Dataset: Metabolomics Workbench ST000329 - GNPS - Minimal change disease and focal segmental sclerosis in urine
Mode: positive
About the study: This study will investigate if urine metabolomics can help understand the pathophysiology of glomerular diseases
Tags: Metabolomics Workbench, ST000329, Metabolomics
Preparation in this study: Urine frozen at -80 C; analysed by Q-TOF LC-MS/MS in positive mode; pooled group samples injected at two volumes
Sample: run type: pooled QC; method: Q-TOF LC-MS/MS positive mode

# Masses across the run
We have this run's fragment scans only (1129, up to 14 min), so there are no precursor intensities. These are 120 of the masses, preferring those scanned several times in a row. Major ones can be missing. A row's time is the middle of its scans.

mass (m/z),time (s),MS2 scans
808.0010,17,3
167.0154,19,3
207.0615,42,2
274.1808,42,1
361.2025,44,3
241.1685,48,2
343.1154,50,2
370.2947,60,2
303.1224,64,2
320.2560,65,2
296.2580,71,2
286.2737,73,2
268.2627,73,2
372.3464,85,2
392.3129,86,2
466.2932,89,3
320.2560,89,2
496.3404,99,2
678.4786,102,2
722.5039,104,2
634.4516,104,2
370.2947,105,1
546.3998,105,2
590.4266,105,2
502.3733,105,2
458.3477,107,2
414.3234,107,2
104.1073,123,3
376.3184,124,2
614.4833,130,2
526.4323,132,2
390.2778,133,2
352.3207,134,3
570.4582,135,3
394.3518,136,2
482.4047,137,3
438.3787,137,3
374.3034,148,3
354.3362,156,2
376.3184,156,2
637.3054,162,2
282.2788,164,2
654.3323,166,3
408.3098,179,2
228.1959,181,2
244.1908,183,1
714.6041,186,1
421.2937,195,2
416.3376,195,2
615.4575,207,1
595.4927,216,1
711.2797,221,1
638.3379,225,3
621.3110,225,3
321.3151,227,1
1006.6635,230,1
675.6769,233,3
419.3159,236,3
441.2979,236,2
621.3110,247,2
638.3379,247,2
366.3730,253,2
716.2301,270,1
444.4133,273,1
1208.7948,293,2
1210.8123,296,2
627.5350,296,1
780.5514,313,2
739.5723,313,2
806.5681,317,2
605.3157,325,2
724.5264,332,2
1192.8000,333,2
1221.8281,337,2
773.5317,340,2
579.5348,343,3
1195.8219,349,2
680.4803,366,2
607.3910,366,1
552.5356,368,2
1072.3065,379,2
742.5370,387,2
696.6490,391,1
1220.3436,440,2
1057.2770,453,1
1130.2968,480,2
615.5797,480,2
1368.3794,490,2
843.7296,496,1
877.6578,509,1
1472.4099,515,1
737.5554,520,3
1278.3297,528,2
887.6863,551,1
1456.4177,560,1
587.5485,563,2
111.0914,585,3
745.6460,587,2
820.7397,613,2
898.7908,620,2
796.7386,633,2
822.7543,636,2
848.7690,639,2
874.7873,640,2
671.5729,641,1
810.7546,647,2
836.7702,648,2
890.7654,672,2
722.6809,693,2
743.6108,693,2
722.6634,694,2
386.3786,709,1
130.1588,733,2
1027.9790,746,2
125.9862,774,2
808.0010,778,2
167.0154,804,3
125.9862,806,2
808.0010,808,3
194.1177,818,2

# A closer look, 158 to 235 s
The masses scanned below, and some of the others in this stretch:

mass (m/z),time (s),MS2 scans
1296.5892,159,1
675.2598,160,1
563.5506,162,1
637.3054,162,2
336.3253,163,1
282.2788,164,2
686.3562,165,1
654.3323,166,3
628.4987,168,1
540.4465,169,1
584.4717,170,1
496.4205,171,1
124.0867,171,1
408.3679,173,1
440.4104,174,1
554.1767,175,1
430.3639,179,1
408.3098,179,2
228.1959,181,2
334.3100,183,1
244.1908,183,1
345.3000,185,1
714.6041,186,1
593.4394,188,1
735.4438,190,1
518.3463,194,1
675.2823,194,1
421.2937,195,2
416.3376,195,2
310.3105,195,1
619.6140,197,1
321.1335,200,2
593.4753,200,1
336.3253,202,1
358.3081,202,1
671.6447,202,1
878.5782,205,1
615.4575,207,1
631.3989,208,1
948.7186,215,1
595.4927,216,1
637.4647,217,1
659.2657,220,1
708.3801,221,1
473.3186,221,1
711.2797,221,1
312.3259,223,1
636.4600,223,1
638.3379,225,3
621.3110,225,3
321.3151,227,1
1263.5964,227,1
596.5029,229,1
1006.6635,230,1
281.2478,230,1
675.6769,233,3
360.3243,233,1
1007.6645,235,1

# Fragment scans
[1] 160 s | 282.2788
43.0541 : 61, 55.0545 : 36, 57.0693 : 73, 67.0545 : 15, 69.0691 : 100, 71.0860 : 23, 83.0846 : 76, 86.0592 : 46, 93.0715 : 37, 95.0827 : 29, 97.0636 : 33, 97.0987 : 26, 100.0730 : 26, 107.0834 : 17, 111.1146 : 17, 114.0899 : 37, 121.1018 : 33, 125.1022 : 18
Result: Composition C18H36NO+; not identified further. Estimated probability 1.00.
Peaks:
  43.0541 = C3H7+
  55.0545 = C4H7+
  57.0693 = C4H9+
  67.0545 = C5H7+
  69.0691 = C5H9+
  71.0860 = C5H11+
  83.0846 = C6H11+
  86.0592 = C4H8NO+
  97.0636 = C6H9O+
  114.0899 = C6H12NO+

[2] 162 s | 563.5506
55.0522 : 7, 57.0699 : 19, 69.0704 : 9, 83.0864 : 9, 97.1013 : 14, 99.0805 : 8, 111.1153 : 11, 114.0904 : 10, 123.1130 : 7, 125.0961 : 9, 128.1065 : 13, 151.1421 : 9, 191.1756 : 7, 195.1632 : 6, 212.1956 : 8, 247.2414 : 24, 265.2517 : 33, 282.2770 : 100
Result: Composition C36H71N2O2+; not identified further. Estimated probability 1.00. Likely class: Fatty Acyls.
Peaks:
  57.0699 = C4H9+
  69.0704 = C5H9+
  97.1013 = C7H13+
  99.0805 = C6H11O+
  114.0904 = C6H12NO+
  125.0961 = C8H13O+
  128.1065 = C7H14NO+
  191.1756 = C9H23N2O2+
  247.2414 = C18H31+
  265.2517 = C18H33O+
  282.2770 = C18H36NO+

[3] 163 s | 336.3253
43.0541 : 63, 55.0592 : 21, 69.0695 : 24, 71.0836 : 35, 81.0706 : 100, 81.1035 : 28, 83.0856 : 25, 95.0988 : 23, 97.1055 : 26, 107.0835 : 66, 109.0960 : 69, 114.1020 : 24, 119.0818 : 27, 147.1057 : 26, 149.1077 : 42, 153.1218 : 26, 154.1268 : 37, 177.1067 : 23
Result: Tentative composition C22H42NO+. This ion alone may not settle the call. Some main peaks are unassigned, so the spectrum may be mixed.

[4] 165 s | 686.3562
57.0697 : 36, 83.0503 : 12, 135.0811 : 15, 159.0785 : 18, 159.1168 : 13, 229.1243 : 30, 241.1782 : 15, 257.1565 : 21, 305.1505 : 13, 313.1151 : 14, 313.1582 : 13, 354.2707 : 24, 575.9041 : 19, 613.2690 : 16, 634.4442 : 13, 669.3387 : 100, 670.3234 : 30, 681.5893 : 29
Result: Low-mass fragments fit 159.1168 C12H15+, 57.0697 C4H9+.

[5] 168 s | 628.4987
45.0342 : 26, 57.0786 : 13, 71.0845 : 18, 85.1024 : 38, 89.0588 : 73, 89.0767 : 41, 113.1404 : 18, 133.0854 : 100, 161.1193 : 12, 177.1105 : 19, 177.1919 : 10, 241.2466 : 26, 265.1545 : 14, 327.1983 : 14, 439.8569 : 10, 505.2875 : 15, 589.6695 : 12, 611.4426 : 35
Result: C32H70NO10+; most likely C32H66O10 as [M+NH4]+. No structure assigned. Estimated probability 0.93. Likely class: Organooxygen compounds.
Peaks:
  45.0342 = C2H5O+
  71.0845 = C5H11+
  89.0588 = C4H9O2+
  133.0854 = C6H13O3+
  161.1193 = C11H15N+•
  177.1105 = C8H17O4+
  327.1983 = C14H31O8+

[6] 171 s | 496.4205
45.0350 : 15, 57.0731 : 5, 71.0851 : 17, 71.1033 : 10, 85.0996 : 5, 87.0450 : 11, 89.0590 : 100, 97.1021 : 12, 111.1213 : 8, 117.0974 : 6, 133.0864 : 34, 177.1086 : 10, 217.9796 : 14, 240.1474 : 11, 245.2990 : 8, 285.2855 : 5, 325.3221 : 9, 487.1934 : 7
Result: C26H58NO7+; most likely C26H54O7 as [M+NH4]+. No structure assigned. Estimated probability 0.76. Likely class: Organooxygen compounds.
Structure candidates for C26H54O7 [M+NH4]+, most likely first:
  0.38 3,6,9,12,15,18-Hexaoxadotriacontan-1-ol, CCCCCCCCCCCCCCOCCOCCOCCOCCOCCOCCO
  0.10 CCCCCCCOCCOCCOCCOCCOCCOCCOCCCCCCC
  0.04 CCCCCCCCCCCCCCOCOCCCOCCOCCOCCOCCO
  0.04 CCCCCCCCOCCOCCOCCOCCOCCOCCOCCCCCC
  0.44 something else
Peaks:
  71.0851 = C5H11+

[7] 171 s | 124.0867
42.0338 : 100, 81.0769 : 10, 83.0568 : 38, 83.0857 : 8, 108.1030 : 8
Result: Composition C6H10N3+; not identified further. Estimated probability 1.00. Likely class: Organonitrogen compounds.
Peaks:
  42.0338 = C2H4N+

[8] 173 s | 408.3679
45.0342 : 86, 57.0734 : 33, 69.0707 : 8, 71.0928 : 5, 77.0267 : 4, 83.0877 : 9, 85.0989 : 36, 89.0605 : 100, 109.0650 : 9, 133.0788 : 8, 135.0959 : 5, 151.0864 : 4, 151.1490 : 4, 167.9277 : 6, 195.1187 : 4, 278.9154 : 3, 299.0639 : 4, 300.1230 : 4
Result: Tentative composition C22H50NO5+.

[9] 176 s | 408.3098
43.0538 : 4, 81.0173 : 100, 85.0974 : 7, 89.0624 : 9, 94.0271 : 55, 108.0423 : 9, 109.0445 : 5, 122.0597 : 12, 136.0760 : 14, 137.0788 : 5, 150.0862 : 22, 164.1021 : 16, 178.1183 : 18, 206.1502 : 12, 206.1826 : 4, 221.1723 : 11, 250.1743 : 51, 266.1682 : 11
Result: Low-mass fragments fit 136.0760 C8H10NO+, 122.0597 C7H8NO+.

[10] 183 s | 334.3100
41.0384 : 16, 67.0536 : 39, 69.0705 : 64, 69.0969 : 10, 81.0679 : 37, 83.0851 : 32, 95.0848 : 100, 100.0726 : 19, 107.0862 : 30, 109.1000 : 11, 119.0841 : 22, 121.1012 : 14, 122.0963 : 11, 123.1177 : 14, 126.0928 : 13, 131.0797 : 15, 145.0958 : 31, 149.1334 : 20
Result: Composition C22H40NO+; not identified further. Estimated probability 0.99.
Peaks:
  41.0384 = C3H5+
  67.0536 = C5H7+
  69.0705 = C5H9+
  83.0851 = C6H11+
  95.0848 = C7H11+
  109.1000 = C8H13+
  119.0841 = C9H11+
  121.1012 = C9H13+
  122.0963 = C8H12N+

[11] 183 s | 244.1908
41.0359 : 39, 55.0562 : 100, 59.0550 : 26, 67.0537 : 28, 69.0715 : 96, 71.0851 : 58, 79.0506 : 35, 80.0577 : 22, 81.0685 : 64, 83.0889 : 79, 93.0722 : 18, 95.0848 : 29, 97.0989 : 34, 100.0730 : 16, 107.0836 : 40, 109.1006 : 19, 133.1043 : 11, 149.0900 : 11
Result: Tentative composition C13H26NO3+. This ion alone may not settle the call. Some main peaks are unassigned, so the spectrum may be mixed.

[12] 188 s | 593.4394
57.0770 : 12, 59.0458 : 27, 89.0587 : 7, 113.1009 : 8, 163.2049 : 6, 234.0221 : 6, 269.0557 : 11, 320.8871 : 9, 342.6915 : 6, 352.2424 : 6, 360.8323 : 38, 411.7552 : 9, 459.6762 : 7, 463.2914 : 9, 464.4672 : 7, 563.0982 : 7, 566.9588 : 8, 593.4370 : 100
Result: Low-mass fragments fit 89.0587 C4H9O2+. Possible markers: 89.0587 (polyethylene glycol unit).

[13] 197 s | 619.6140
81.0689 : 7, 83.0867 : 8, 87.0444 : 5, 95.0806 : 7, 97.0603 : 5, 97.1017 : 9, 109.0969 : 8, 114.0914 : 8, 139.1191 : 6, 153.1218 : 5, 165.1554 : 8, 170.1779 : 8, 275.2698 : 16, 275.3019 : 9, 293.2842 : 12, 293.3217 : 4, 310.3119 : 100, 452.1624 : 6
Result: The ion at 310.3119 would be the monomer if this is a proton-bound dimer. Low-mass fragments fit 114.0914 C6H12NO+, 97.1017 C7H13+, 81.0689 C6H9+.

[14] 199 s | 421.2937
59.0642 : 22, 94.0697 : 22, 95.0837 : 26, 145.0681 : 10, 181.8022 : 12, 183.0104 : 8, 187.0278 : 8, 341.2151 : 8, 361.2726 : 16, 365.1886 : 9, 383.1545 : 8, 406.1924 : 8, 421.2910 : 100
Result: Tentative composition C23H42NaO5+. This ion alone may not settle the call.

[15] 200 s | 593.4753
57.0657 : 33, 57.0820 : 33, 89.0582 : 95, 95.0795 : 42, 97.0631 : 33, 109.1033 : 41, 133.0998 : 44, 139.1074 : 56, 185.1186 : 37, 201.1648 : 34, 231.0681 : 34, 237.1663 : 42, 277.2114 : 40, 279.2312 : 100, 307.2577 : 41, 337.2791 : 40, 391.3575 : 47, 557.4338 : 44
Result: Low-mass fragments fit 133.0998 C10H13+.

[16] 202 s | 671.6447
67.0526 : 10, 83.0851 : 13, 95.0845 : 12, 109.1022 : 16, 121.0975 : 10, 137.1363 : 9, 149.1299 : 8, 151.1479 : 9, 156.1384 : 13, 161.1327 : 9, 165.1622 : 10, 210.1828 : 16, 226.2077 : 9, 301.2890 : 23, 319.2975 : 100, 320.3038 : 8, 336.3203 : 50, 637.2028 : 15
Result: Low-mass fragments fit 165.1622 C12H21+, 161.1327 C12H17+, 156.1384 C9H18NO+, 151.1479 C11H19+, 95.0845 C7H11+, 83.0851 C6H11+.

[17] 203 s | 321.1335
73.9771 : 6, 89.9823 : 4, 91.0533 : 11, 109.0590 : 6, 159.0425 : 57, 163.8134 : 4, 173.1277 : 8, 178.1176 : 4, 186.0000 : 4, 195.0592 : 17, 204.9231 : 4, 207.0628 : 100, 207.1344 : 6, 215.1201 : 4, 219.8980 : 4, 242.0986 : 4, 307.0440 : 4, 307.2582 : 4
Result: Composition C17H21O6+; not identified further. Some main peaks are unassigned, so the spectrum may be mixed.

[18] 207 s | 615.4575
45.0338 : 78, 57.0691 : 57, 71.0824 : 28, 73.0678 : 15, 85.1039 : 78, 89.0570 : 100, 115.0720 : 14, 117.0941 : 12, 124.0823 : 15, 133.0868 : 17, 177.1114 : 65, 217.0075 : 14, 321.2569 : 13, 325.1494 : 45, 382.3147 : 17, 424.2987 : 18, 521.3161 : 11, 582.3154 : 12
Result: Low-mass fragments fit 57.0691 C4H9+, 45.0338 C2H5O+.

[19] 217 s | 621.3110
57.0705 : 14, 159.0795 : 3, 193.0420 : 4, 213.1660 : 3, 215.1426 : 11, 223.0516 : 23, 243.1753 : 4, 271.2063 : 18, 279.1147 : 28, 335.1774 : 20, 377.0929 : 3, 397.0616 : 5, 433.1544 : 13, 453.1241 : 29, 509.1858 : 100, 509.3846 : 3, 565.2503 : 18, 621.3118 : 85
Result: C33H51O7P2+; most likely C33H50O7P2 as [M+H]+. No structure assigned. Estimated probability 0.96. Likely class: Benzene and substituted derivatives.
Peaks:
  57.0705 = C4H9+
  215.1426 = C15H19O+
  223.0516 = C11H12O3P+
  433.1544 = C19H31O7P2+
  509.1858 = C25H35O7P2+
  621.3118 = precursor

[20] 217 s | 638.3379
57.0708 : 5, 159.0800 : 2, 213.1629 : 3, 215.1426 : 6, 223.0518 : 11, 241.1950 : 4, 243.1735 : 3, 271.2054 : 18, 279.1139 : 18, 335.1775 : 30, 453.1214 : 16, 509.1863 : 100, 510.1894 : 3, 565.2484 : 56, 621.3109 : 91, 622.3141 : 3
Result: Elutes with scan 19, and the two masses fit one molecule, C33H50O7P2, as [M+H]+ there and [M+NH4]+ here. The ion is then C33H54NO7P2+.
Structure candidates for C33H50O7P2 [M+NH4]+, most likely first:
  0.39 CC(C)(C)c1ccc(OP2OCC3(CO2)COP(=O)(Oc2ccc(C(C)(C)C)cc2C(C)(C)C)OC3)c(C(C)(C)C)c1
  0.61 something else
Peaks:
  215.1426 = C15H19O+
  223.0518 = C11H12O3P+
  271.2054 = C19H27O+
  279.1139 = C15H20O3P+
  453.1214 = C21H27O7P2+
  565.2484 = C29H43O7P2+
  621.3109 = C33H51O7P2+

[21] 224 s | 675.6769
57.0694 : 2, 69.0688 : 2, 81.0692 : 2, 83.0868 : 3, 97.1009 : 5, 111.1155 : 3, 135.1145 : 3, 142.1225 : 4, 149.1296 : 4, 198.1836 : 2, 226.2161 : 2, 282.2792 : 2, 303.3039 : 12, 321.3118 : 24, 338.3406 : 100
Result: Composition C44H87N2O2+; not identified further. Estimated probability 0.98.
Peaks:
  97.1009 = C7H13+
  303.3039 = C22H39+
  338.3406 = C22H44NO+

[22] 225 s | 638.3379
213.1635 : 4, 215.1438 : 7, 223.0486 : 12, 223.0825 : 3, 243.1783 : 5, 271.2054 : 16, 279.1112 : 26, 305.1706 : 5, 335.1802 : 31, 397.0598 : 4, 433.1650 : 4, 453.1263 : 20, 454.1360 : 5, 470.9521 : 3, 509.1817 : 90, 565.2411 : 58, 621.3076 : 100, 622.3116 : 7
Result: Elutes with scan 19, and the two masses fit one molecule, C33H50O7P2, as [M+H]+ there and [M+NH4]+ here. That would make the ion C33H54NO7P2+.
Peaks:
  223.0486 = C4H17O6P2+
  271.2054 = C19H27O+
  279.1112 = C8H25O6P2+
  397.0598 = C17H19O7P2+
  433.1650 = C23H31O4P2+
  509.1817 = C25H35O7P2+
  621.3076 = C33H51O7P2+

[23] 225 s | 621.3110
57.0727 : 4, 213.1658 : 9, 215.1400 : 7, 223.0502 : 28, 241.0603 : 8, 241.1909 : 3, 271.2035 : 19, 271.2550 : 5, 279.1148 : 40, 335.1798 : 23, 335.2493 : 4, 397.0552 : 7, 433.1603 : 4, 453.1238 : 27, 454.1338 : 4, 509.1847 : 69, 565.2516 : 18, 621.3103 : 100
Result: C33H51O7P2+; most likely C33H50O7P2 as [M+H]+. No structure assigned. Estimated probability 0.92. Likely class: Benzene and substituted derivatives.
Peaks:
  223.0502 = C11H12O3P+
  241.0603 = C11H14O4P+
  271.2035 = C19H27O+
  335.1798 = C26H23+
  509.1847 = C25H35O7P2+
  621.3103 = precursor

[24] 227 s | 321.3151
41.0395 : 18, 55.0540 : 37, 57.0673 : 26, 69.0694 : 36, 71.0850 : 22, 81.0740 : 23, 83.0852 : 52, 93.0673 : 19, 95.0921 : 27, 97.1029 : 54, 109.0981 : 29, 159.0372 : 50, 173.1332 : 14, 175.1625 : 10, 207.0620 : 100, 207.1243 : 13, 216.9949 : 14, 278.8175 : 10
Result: Tentative composition C22H41O+. This ion alone may not settle the call. Some main peaks are unassigned, so the spectrum may be mixed.

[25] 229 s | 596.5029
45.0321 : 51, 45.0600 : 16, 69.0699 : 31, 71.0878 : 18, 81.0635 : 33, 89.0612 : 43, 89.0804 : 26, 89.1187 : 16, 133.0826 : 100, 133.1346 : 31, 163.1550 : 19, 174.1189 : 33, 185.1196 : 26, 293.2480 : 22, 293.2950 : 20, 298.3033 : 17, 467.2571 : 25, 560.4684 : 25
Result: Low-mass fragments fit 163.1550 C6H19N4O+, 69.0699 C5H9+.

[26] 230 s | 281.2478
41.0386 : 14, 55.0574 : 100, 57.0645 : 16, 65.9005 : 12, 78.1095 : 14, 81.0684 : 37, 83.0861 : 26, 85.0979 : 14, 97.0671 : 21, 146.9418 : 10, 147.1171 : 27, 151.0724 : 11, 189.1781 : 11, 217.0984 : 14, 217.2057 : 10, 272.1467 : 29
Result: Tentative composition C18H33O2+. Some main peaks are unassigned, so the spectrum may be mixed.

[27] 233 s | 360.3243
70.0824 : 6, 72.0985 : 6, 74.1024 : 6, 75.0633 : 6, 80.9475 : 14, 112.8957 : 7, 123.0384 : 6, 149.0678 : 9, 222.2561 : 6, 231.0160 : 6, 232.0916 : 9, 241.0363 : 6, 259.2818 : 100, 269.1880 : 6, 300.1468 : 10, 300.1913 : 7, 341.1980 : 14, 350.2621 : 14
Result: Composition C22H43NNaO+; not identified further. This ion alone may not settle the call. Some main peaks are unassigned, so the spectrum may be mixed.

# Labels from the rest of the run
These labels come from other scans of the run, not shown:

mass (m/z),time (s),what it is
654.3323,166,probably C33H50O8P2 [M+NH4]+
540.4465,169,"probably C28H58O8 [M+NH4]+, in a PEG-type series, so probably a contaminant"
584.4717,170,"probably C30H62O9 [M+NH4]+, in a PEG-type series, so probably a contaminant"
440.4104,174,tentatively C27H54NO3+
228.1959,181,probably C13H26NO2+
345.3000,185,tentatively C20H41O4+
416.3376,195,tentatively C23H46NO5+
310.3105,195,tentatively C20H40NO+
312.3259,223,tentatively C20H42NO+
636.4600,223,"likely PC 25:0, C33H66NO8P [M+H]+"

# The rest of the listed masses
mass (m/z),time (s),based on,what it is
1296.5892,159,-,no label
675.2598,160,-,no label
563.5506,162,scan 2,C36H71N2O2+
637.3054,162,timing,probably [M+H]+ of the molecule that gives 654.3323 (C33H50O8P2)
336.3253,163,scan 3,tentatively C22H42NO+ (the spectrum may be mixed)
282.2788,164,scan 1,C18H36NO+
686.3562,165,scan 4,no label
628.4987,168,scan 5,"probably C32H66O10 [M+NH4]+, in a PEG-type series, so probably a contaminant"
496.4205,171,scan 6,"probably C26H54O7 [M+NH4]+, in a PEG-type series, so probably a contaminant"
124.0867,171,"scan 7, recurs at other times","C6H10N3+ (perhaps background, or a peak's tail)"
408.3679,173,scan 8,"tentatively C22H50NO5+, in a PEG-type series, so probably a contaminant"
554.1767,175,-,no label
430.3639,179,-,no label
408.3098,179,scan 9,no label
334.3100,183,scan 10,C22H40NO+
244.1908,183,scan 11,tentatively C13H26NO3+ (the spectrum may be mixed)
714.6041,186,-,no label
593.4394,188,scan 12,no label
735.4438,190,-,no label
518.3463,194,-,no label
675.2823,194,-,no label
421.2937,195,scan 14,tentatively C23H42NaO5+
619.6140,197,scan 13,no label
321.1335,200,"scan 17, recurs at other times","probably C17H21O6+ (the spectrum may be mixed) (perhaps background, or a peak's tail)"
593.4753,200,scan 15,no label
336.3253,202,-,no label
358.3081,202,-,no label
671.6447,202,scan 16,no label
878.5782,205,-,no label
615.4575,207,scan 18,no label
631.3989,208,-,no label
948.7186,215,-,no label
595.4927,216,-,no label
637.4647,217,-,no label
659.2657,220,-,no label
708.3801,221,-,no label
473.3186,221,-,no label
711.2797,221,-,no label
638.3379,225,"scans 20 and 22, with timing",probably [M+NH4]+ of the molecule that gives 621.3110 (C33H50O7P2)
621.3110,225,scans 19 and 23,probably C33H50O7P2 [M+H]+
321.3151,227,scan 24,tentatively C22H41O+ (the spectrum may be mixed)
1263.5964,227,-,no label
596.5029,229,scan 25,no label
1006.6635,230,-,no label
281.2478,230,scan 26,tentatively C18H33O2+ (the spectrum may be mixed)
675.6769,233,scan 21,C44H87N2O2+
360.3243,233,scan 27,probably C22H43NNaO+ (the spectrum may be mixed)
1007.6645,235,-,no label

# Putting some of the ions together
- At 166 s, 2 masses probably come from one molecule, C33H50O8P2: 654.3323 [M+NH4]+ and 637.3054 [M+H]+.
- At 225 s, 2 masses probably come from one molecule, C33H50O7P2: 621.3110 [M+H]+ and 638.3379 [M+NH4]+.